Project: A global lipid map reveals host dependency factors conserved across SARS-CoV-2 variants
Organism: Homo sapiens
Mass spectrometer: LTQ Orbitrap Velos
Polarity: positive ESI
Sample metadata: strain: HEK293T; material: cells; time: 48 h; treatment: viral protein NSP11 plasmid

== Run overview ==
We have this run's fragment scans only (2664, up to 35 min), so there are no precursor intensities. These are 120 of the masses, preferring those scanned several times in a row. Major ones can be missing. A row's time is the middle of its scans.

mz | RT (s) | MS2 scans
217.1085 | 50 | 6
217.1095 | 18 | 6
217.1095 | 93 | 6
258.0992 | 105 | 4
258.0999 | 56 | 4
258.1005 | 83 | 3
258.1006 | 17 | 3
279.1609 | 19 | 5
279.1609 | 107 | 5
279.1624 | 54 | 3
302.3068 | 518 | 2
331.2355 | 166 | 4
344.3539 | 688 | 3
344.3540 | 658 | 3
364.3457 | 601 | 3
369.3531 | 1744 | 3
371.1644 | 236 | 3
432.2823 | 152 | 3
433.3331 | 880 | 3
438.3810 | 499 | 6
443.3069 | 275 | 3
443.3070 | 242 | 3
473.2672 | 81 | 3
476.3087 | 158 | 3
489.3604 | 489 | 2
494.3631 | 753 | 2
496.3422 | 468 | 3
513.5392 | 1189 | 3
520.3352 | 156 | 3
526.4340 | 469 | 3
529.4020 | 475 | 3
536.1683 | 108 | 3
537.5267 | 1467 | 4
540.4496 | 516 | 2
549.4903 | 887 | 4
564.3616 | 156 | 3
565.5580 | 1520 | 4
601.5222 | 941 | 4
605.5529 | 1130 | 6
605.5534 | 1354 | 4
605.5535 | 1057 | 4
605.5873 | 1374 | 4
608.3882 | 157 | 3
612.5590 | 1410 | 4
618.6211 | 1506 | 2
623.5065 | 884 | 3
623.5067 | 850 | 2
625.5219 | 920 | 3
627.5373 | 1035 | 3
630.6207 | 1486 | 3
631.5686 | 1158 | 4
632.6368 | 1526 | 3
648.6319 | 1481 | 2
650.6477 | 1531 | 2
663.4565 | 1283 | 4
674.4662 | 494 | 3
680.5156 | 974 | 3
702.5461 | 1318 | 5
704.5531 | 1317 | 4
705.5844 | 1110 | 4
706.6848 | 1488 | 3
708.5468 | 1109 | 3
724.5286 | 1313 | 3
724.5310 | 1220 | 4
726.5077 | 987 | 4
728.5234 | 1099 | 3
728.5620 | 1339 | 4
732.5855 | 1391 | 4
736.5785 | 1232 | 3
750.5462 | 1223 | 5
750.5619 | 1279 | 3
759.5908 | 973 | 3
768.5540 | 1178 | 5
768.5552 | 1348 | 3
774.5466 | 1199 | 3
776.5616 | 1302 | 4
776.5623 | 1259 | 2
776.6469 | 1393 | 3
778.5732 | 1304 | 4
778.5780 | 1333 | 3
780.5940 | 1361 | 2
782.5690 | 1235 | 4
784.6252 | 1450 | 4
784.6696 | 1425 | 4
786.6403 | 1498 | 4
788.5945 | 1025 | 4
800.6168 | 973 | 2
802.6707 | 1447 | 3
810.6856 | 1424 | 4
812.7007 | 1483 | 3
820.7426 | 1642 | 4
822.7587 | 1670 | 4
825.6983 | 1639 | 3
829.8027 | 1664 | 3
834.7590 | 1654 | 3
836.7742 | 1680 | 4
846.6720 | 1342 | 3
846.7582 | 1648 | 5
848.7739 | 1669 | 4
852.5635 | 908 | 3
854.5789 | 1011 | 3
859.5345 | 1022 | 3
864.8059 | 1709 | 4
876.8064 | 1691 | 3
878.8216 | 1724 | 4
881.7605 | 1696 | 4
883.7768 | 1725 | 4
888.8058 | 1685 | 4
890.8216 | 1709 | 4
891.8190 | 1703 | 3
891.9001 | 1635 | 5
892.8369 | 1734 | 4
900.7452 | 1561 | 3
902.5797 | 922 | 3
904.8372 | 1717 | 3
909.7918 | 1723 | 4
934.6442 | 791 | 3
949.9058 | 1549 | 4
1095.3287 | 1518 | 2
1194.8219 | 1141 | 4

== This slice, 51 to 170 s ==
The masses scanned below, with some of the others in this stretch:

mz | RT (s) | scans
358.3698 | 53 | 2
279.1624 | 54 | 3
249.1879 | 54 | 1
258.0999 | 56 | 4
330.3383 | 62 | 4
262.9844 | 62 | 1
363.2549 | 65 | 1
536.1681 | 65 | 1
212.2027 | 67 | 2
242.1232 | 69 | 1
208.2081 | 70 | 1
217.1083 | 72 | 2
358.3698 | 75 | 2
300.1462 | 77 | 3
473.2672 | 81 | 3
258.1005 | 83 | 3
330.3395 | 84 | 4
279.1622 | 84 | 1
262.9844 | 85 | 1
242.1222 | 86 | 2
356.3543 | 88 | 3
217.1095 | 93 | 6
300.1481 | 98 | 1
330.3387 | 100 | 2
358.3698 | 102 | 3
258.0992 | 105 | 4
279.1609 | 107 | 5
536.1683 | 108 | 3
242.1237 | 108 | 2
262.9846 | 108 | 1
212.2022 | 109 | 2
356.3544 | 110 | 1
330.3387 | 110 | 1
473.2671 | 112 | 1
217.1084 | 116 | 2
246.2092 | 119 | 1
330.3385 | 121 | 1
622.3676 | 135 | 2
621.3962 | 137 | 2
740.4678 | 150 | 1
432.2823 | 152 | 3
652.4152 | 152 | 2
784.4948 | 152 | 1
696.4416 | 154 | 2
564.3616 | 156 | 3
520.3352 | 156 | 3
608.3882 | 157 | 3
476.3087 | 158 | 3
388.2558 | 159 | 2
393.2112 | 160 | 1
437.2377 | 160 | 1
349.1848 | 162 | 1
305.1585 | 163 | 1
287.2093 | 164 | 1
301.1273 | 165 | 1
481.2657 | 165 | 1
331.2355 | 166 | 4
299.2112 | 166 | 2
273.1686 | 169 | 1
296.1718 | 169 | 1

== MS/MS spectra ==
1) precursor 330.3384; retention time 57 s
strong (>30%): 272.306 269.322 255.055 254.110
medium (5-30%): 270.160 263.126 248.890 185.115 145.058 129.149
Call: Composition C20H44NO2+; not identified further. Some main peaks are unassigned, so the spectrum may be mixed.

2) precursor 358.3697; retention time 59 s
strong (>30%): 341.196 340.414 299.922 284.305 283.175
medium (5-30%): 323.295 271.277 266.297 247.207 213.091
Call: Tentative composition C22H48NO2+. Some main peaks are unassigned, so the spectrum may be mixed.

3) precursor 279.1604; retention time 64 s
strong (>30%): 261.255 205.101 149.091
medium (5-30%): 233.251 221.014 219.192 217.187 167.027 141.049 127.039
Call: Tentative composition C16H23O4+. Some main peaks are unassigned, so the spectrum may be mixed.

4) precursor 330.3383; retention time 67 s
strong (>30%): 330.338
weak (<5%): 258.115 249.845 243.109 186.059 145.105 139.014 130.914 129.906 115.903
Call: Tentative composition C20H44NO2+.

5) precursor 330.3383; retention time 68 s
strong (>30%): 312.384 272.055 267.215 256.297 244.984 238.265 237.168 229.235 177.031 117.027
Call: Tentative composition C20H44NO2+. Some main peaks are unassigned, so the spectrum may be mixed.

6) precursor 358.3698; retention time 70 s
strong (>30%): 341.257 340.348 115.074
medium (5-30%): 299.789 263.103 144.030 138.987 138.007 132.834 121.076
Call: Tentative composition C22H48NO2+. Some main peaks are unassigned, so the spectrum may be mixed.

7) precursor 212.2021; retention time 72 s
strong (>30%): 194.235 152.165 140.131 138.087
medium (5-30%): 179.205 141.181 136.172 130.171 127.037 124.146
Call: Tentative composition C13H26NO+. A better scan would help confirm this. Some main peaks are unassigned, so the spectrum may be mixed.

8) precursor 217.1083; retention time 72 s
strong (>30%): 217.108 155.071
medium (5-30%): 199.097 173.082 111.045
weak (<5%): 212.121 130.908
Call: Formula only (level 4): C10H16O5, [M+H]+.
Assigned peaks:
  111.045 C6H7O2+
  155.071 C8H11O3+
  173.082 C8H13O4+
  199.097 C10H15O4+
  217.108 precursor

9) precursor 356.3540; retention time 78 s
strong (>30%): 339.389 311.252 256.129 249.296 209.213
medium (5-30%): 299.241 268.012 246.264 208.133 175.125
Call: Composition C22H46NO2+; not identified further. Some main peaks are unassigned, so the spectrum may be mixed.

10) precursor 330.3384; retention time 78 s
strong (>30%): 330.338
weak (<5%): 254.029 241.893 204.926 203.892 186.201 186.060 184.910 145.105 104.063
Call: Tentative composition C20H44NO2+.

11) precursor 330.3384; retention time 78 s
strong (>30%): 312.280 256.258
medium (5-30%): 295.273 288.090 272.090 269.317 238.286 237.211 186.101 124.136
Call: Tentative composition C20H44NO2+. Some main peaks are unassigned, so the spectrum may be mixed.

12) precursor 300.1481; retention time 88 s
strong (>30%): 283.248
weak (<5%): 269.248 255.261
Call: Tentative composition C14H23ClN3O2+. A better scan would help confirm this. Some main peaks are unassigned, so the spectrum may be mixed.

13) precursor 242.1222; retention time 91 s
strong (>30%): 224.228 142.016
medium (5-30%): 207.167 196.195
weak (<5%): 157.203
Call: Tentative composition C12H20NO2S+. A better scan would help confirm this. Some main peaks are unassigned, so the spectrum may be mixed.

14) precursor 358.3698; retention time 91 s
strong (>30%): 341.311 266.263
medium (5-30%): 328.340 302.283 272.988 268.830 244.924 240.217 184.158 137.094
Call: Tentative composition C22H48NO2+. Some main peaks are unassigned, so the spectrum may be mixed.

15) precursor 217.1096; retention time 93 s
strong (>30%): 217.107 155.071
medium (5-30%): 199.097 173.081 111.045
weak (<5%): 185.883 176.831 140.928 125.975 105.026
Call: Fragments with one fitting formula: 155.071 C8H11O3+.

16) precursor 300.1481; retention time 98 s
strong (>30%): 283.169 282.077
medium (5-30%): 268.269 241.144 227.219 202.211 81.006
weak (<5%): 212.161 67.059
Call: Tentative composition C14H23ClN3O2+. A better scan would help confirm this. Some main peaks are unassigned, so the spectrum may be mixed.

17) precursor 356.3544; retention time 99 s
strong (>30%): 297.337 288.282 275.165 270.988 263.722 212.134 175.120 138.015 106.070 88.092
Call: Tentative composition C22H46NO2+. A better scan would help confirm this. Some main peaks are unassigned, so the spectrum may be mixed.

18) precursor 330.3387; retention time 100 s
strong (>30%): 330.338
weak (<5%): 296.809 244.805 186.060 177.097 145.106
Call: Tentative composition C20H44NO2+. A better scan would help confirm this.

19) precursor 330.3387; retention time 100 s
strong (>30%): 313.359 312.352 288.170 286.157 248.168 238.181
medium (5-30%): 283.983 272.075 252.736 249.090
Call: Tentative composition C20H44NO2+. A better scan would help confirm this. Some main peaks are unassigned, so the spectrum may be mixed.

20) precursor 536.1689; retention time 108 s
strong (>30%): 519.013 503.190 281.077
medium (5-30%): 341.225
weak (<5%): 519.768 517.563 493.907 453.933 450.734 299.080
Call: Reads as siloxane background ion. A better scan would help confirm this.

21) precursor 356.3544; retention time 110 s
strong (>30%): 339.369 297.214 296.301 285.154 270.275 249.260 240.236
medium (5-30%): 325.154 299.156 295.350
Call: Tentative composition C22H46NO2+. A better scan would help confirm this. Some main peaks are unassigned, so the spectrum may be mixed.

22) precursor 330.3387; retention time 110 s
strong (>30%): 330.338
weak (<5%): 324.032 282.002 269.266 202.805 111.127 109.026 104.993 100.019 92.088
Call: Tentative composition C20H44NO2+. A better scan would help confirm this.

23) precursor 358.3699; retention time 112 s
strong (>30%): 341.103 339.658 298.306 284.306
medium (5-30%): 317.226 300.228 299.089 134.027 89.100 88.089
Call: Tentative composition C22H48NO2+. Some main peaks are unassigned, so the spectrum may be mixed.

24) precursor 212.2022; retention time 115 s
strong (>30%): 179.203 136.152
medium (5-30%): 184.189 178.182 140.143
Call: Tentative composition C13H26NO+. A better scan would help confirm this. Some main peaks are unassigned, so the spectrum may be mixed.

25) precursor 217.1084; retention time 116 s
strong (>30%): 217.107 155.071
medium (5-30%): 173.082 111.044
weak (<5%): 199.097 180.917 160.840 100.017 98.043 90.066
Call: Tentative composition C10H17O5+. The call may need more than this one scan.
Assigned peaks:
  111.044 C6H7O2+
  155.071 C8H11O3+
  173.082 C8H13O4+
  199.097 C10H15O4+
  217.107 precursor
Candidates, with the chance of each:
  bis(2-hydroxyethyl) hexanedioate, O=C(CCCCC(=O)OCCO)OCCO as [M+H-H2O]+: 0.06
  Lactone G (AA-DEG), O=C1CCCCC(=O)OCCOCCO1 as [M+H]+: 0.06
  6-[2-(2-hydroxyethoxy)ethoxy]-6-oxohexanoic acid, O=C(O)CCCCC(=O)OCCOCCO as [M+H-H2O]+: 0.04
  other: 0.84

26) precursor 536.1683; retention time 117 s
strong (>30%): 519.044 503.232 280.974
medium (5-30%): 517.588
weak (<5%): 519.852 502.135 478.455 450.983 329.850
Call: Reads as siloxane background ion. A better scan would help confirm this.

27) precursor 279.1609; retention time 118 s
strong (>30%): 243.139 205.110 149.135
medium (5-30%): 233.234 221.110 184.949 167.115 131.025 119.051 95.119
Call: Tentative composition C16H23O4+. A better scan would help confirm this. Some main peaks are unassigned, so the spectrum may be mixed.

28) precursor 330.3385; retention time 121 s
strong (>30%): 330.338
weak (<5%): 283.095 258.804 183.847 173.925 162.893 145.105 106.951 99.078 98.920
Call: Tentative composition C20H44NO2+. A better scan would help confirm this.

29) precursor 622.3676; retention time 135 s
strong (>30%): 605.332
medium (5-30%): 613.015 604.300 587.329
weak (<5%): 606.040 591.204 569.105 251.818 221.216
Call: Tentative composition C26H56NO15+. This ion alone may not settle the call.

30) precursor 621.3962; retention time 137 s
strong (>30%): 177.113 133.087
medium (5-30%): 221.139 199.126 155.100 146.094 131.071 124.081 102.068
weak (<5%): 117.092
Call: Fragments with one fitting formula: 133.087 C6H13O3+, 131.071 C6H11O3+.

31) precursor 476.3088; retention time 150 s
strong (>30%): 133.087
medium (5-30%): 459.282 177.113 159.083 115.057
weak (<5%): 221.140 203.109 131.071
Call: decaethylene glycol, OCCOCCOCCOCCOCCOCCOCCOCCOCCOCCO; C20H42O11, [M+NH4]+. No standard was run. Class: Organooxygen compounds.
Assigned peaks:
  133.087 C6H13O3+ from *CCOCCOCCO
  177.113 C8H17O4+ from *CCOCCOCCOCCO
  221.140 C10H21O5+ from *CCOCCOCCOCCOCCO
  459.282 C20H43O11+
Candidates for C20H42O11 [M+NH4]+, with the chance of each:
  decaethylene glycol, OCCOCCOCCOCCOCCOCCOCCOCCOCCOCCO: 0.91
  other: 0.09

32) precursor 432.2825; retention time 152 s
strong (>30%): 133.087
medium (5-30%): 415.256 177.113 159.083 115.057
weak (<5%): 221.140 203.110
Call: Nonaethylene glycol, OCCOCCOCCOCCOCCOCCOCCOCCOCCO; C18H38O10, [M+NH4]+. No standard was run.
Assigned peaks:
  133.087 C6H13O3+ from *CCOCCOCCO
  177.113 C8H17O4+ from *CCOCCOCCOCCO
  221.140 C10H21O5+ from *CCOCCOCCOCCOCCO
  415.256 C18H39O10+
Candidates for C18H38O10 [M+NH4]+, with the chance of each:
  Nonaethylene glycol, OCCOCCOCCOCCOCCOCCOCCOCCOCCO: 0.92
  other: 0.08

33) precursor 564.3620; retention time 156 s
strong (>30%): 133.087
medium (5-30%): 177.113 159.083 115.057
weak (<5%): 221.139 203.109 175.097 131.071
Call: [M+NH4]+ of C24H50O13, probably dodecaethylene glycol, OCCOCCOCCOCCOCCOCCOCCOCCOCCOCCOCCOCCO.
Assigned peaks:
  131.071 C6H11O3+
  133.087 C6H13O3+ from *CCOCCOCCO
  177.113 C8H17O4+ from *CCOCCOCCOCCO
Candidates for C24H50O13 [M+NH4]+, with the chance of each:
  dodecaethylene glycol, OCCOCCOCCOCCOCCOCCOCCOCCOCCOCCOCCOCCO: 0.75
  other: 0.25

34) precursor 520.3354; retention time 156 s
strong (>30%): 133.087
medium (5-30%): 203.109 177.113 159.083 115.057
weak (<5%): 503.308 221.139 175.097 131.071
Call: [M+NH4]+ of C22H46O12, probably undecaethylene glycol, OCCOCCOCCOCCOCCOCCOCCOCCOCCOCCOCCO.
Assigned peaks:
  131.071 C6H11O3+
  133.087 C6H13O3+ from *CCOCCOCCO
  177.113 C8H17O4+ from *CCOCCOCCOCCO
Candidates for C22H46O12 [M+NH4]+, with the chance of each:
  undecaethylene glycol, OCCOCCOCCOCCOCCOCCOCCOCCOCCOCCOCCO: 0.80
  other: 0.20

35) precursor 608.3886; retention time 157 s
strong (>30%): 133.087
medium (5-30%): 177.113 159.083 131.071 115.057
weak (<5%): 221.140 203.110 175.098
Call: HO-PEG13-OH, OCCOCCOCCOCCOCCOCCOCCOCCOCCOCCOCCOCCOCCO; C26H54O14, [M+NH4]+. No standard was run.
Assigned peaks:
  131.071 C6H11O3+
  133.087 C6H13O3+ from *CCOCCOCCO
  177.113 C8H17O4+ from *CCOCCOCCOCCO
Candidates for C26H54O14 [M+NH4]+, with the chance of each:
  HO-PEG13-OH, OCCOCCOCCOCCOCCOCCOCCOCCOCCOCCOCCOCCOCCO: 0.91
  other: 0.09

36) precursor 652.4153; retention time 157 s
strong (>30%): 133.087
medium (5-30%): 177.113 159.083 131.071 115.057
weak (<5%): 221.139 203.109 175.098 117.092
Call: [M+NH4]+ of C28H58O15, probably HO-PEG14-OH, OCCOCCOCCOCCOCCOCCOCCOCCOCCOCCOCCOCCOCCOCCO. Class: Organooxygen compounds.
Assigned peaks:
  117.092 C6H13O2+
  131.071 C6H11O3+
  133.087 C6H13O3+ from *CCOCCOCCO
  177.113 C8H17O4+ from *CCOCCOCCOCCO
Candidates for C28H58O15 [M+NH4]+, with the chance of each:
  HO-PEG14-OH, OCCOCCOCCOCCOCCOCCOCCOCCOCCOCCOCCOCCOCCOCCO: 0.80
  other: 0.20

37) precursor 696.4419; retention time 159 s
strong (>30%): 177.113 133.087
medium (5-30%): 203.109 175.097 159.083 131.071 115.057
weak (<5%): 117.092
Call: [M+NH4]+ of C30H62O16; best candidate, uncertain: HO-PEG15-OH, OCCOCCOCCOCCOCCOCCOCCOCCOCCOCCOCCOCCOCCOCCOCCO. Class: Organooxygen compounds.
Assigned peaks:
  117.092 C6H13O2+
  131.071 C6H11O3+
  133.087 C6H13O3+
  175.097 C8H15O4+
  177.113 C8H17O4+
Candidates for C30H62O16 [M+NH4]+, with the chance of each:
  HO-PEG15-OH, OCCOCCOCCOCCOCCOCCOCCOCCOCCOCCOCCOCCOCCOCCOCCO: 0.58
  other: 0.42

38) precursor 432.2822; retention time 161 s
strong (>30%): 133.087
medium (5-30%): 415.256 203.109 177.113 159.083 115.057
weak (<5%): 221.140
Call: Nonaethylene glycol, OCCOCCOCCOCCOCCOCCOCCOCCOCCO; C18H38O10, [M+NH4]+. No standard was run.
Assigned peaks:
  133.087 C6H13O3+ from *CCOCCOCCO
  177.113 C8H17O4+ from *CCOCCOCCOCCO
  415.256 C18H39O10+
Candidates for C18H38O10 [M+NH4]+, with the chance of each:
  Nonaethylene glycol, OCCOCCOCCOCCOCCOCCOCCOCCOCCO: 0.91
  other: 0.09

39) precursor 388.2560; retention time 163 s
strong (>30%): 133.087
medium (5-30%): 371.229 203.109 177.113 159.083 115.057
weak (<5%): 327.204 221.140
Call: [M+NH4]+ of C16H34O9, probably Octaethylene glycol, OCCOCCOCCOCCOCCOCCOCCOCCO. Class: Organooxygen compounds.
Assigned peaks:
  133.087 C6H13O3+ from *CCOCCOCCO
  177.113 C8H17O4+ from *CCOCCOCCOCCO
  371.229 C16H35O9+
Candidates for C16H34O9 [M+NH4]+, with the chance of each:
  Octaethylene glycol, OCCOCCOCCOCCOCCOCCOCCOCCO: 0.90
  other: 0.10

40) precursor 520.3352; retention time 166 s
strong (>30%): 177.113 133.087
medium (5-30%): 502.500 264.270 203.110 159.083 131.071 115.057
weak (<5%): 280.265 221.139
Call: [M+NH4]+ of C22H46O12, probably undecaethylene glycol, OCCOCCOCCOCCOCCOCCOCCOCCOCCOCCOCCO. Class: Organooxygen compounds.
Assigned peaks:
  131.071 C6H11O3+
  133.087 C6H13O3+ from *CCOCCOCCO
  177.113 C8H17O4+ from *CCOCCOCCOCCO
  264.270 C18H34N+
Candidates for C22H46O12 [M+NH4]+, with the chance of each:
  undecaethylene glycol, OCCOCCOCCOCCOCCOCCOCCOCCOCCOCCOCCO: 0.80
  other: 0.20

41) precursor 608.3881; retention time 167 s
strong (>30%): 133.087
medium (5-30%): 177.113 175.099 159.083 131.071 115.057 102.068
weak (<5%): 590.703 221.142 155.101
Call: [M+NH4]+ of C26H54O14, probably HO-PEG13-OH, OCCOCCOCCOCCOCCOCCOCCOCCOCCOCCOCCOCCOCCO.
Assigned peaks:
  131.071 C6H11O3+
  133.087 C6H13O3+ from *CCOCCOCCO
  177.113 C8H17O4+ from *CCOCCOCCOCCO
Candidates for C26H54O14 [M+NH4]+, with the chance of each:
  HO-PEG13-OH, OCCOCCOCCOCCOCCOCCOCCOCCOCCOCCOCCOCCOCCO: 0.88
  other: 0.12

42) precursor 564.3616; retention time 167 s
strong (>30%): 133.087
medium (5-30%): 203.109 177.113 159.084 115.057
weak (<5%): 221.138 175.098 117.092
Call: [M+NH4]+ of C24H50O13, probably dodecaethylene glycol, OCCOCCOCCOCCOCCOCCOCCOCCOCCOCCOCCOCCO.
Assigned peaks:
  117.092 C6H13O2+
  133.087 C6H13O3+ from *CCOCCOCCO
  177.113 C8H17O4+ from *CCOCCOCCOCCO
Candidates for C24H50O13 [M+NH4]+, with the chance of each:
  dodecaethylene glycol, OCCOCCOCCOCCOCCOCCOCCOCCOCCOCCOCCOCCO: 0.74
  other: 0.26

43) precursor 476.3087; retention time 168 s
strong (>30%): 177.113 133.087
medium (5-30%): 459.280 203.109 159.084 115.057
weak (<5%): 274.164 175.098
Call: decaethylene glycol, OCCOCCOCCOCCOCCOCCOCCOCCOCCOCCO; C20H42O11, [M+NH4]+. No standard was run.
Assigned peaks:
  133.087 C6H13O3+ from *CCOCCOCCO
  177.113 C8H17O4+ from *CCOCCOCCOCCO
Candidates for C20H42O11 [M+NH4]+, with the chance of each:
  decaethylene glycol, OCCOCCOCCOCCOCCOCCOCCOCCOCCOCCO: 0.91
  other: 0.09

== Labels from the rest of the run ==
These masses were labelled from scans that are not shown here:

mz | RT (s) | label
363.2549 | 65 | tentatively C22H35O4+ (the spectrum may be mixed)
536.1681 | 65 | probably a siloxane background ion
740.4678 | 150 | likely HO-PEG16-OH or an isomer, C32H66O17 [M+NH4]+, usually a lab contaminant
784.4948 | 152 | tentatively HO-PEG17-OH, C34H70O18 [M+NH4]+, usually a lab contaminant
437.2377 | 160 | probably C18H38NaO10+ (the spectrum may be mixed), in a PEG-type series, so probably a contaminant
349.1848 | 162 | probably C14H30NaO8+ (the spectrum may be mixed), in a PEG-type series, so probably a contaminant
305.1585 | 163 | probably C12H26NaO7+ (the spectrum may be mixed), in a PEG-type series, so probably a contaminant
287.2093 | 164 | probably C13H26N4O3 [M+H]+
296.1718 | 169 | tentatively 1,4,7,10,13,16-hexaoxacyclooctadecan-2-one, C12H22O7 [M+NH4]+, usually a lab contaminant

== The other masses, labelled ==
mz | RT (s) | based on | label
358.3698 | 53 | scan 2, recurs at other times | tentatively C22H48NO2+ (the spectrum may be mixed) (perhaps background, or a peak's tail)
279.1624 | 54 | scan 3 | tentatively C16H23O4+ (the spectrum may be mixed)
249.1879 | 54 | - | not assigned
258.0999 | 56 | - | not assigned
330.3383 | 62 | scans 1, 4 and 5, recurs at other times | probably C20H44NO2+ (the spectrum may be mixed) (perhaps background, or a peak's tail)
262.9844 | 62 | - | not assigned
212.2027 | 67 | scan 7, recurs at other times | tentatively C13H26NO+ (the spectrum may be mixed) (perhaps background, or a peak's tail)
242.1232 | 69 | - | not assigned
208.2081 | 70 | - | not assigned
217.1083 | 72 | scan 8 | probably C10H16O5 [M+H]+
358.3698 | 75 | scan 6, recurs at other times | tentatively C22H48NO2+ (the spectrum may be mixed) (perhaps background, or a peak's tail)
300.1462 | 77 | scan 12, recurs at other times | tentatively C14H23ClN3O2+ (the spectrum may be mixed) (perhaps background, or a peak's tail)
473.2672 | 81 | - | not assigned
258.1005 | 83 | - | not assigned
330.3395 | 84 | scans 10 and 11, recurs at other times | tentatively C20H44NO2+ (perhaps background, or a peak's tail)
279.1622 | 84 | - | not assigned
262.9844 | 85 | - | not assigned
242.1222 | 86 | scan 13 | tentatively C12H20NO2S+ (the spectrum may be mixed)
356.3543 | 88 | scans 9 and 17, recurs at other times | probably C22H46NO2+ (the spectrum may be mixed) (perhaps background, or a peak's tail)
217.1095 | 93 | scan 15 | not assigned
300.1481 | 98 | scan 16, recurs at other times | tentatively C14H23ClN3O2+ (the spectrum may be mixed) (perhaps background, or a peak's tail)
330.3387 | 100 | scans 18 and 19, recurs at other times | tentatively C20H44NO2+ (perhaps background, or a peak's tail)
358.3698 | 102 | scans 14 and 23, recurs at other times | tentatively C22H48NO2+ (the spectrum may be mixed) (perhaps background, or a peak's tail)
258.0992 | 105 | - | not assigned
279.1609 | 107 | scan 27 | tentatively C16H23O4+ (the spectrum may be mixed)
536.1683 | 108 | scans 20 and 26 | probably a siloxane background ion
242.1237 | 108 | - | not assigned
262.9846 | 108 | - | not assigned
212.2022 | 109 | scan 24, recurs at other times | tentatively C13H26NO+ (the spectrum may be mixed) (perhaps background, or a peak's tail)
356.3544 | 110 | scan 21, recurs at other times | tentatively C22H46NO2+ (the spectrum may be mixed) (perhaps background, or a peak's tail)
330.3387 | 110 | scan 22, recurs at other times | tentatively C20H44NO2+ (perhaps background, or a peak's tail)
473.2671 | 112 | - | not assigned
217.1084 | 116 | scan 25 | tentatively C10H17O5+
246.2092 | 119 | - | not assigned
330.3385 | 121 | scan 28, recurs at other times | tentatively C20H44NO2+ (perhaps background, or a peak's tail)
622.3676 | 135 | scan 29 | tentatively C26H56NO15+
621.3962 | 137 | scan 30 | not assigned
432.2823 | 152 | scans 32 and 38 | Nonaethylene glycol, C18H38O10 [M+NH4]+, usually a lab contaminant
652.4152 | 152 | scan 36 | likely HO-PEG14-OH, C28H58O15 [M+NH4]+, usually a lab contaminant
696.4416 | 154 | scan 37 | tentatively HO-PEG15-OH, C30H62O16 [M+NH4]+, usually a lab contaminant
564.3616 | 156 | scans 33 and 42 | likely dodecaethylene glycol, C24H50O13 [M+NH4]+, usually a lab contaminant
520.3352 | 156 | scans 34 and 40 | likely undecaethylene glycol, C22H46O12 [M+NH4]+, usually a lab contaminant
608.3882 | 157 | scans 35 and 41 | HO-PEG13-OH, C26H54O14 [M+NH4]+, usually a lab contaminant
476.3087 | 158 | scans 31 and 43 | decaethylene glycol, C20H42O11 [M+NH4]+, usually a lab contaminant
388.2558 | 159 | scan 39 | likely Octaethylene glycol, C16H34O9 [M+NH4]+, usually a lab contaminant
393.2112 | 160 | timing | probably [M+Na]+ of the molecule that gives 388.2558 (likely Octaethylene glycol), usually a lab contaminant
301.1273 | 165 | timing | probably [M+Na]+ of the molecule that gives 296.1718 (tentatively 1,4,7,10,13,16-hexaoxacyclooctadecan-2-one), usually a lab contaminant
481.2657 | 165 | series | likely a PEG-type polymer or detergent, in a series 44.026 Da apart in neutral mass
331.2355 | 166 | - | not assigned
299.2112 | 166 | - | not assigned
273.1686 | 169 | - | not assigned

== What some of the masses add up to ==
- At 159 s, 2 masses probably come from one molecule, likely Octaethylene glycol (C16H34O9), usually a lab contaminant: 388.2558 [M+NH4]+ and 393.2112 [M+Na]+.
- At 169 s, 2 masses probably come from one molecule, tentatively 1,4,7,10,13,16-hexaoxacyclooctadecan-2-one (C12H22O7), usually a lab contaminant: 296.1718 [M+NH4]+ and 301.1273 [M+Na]+.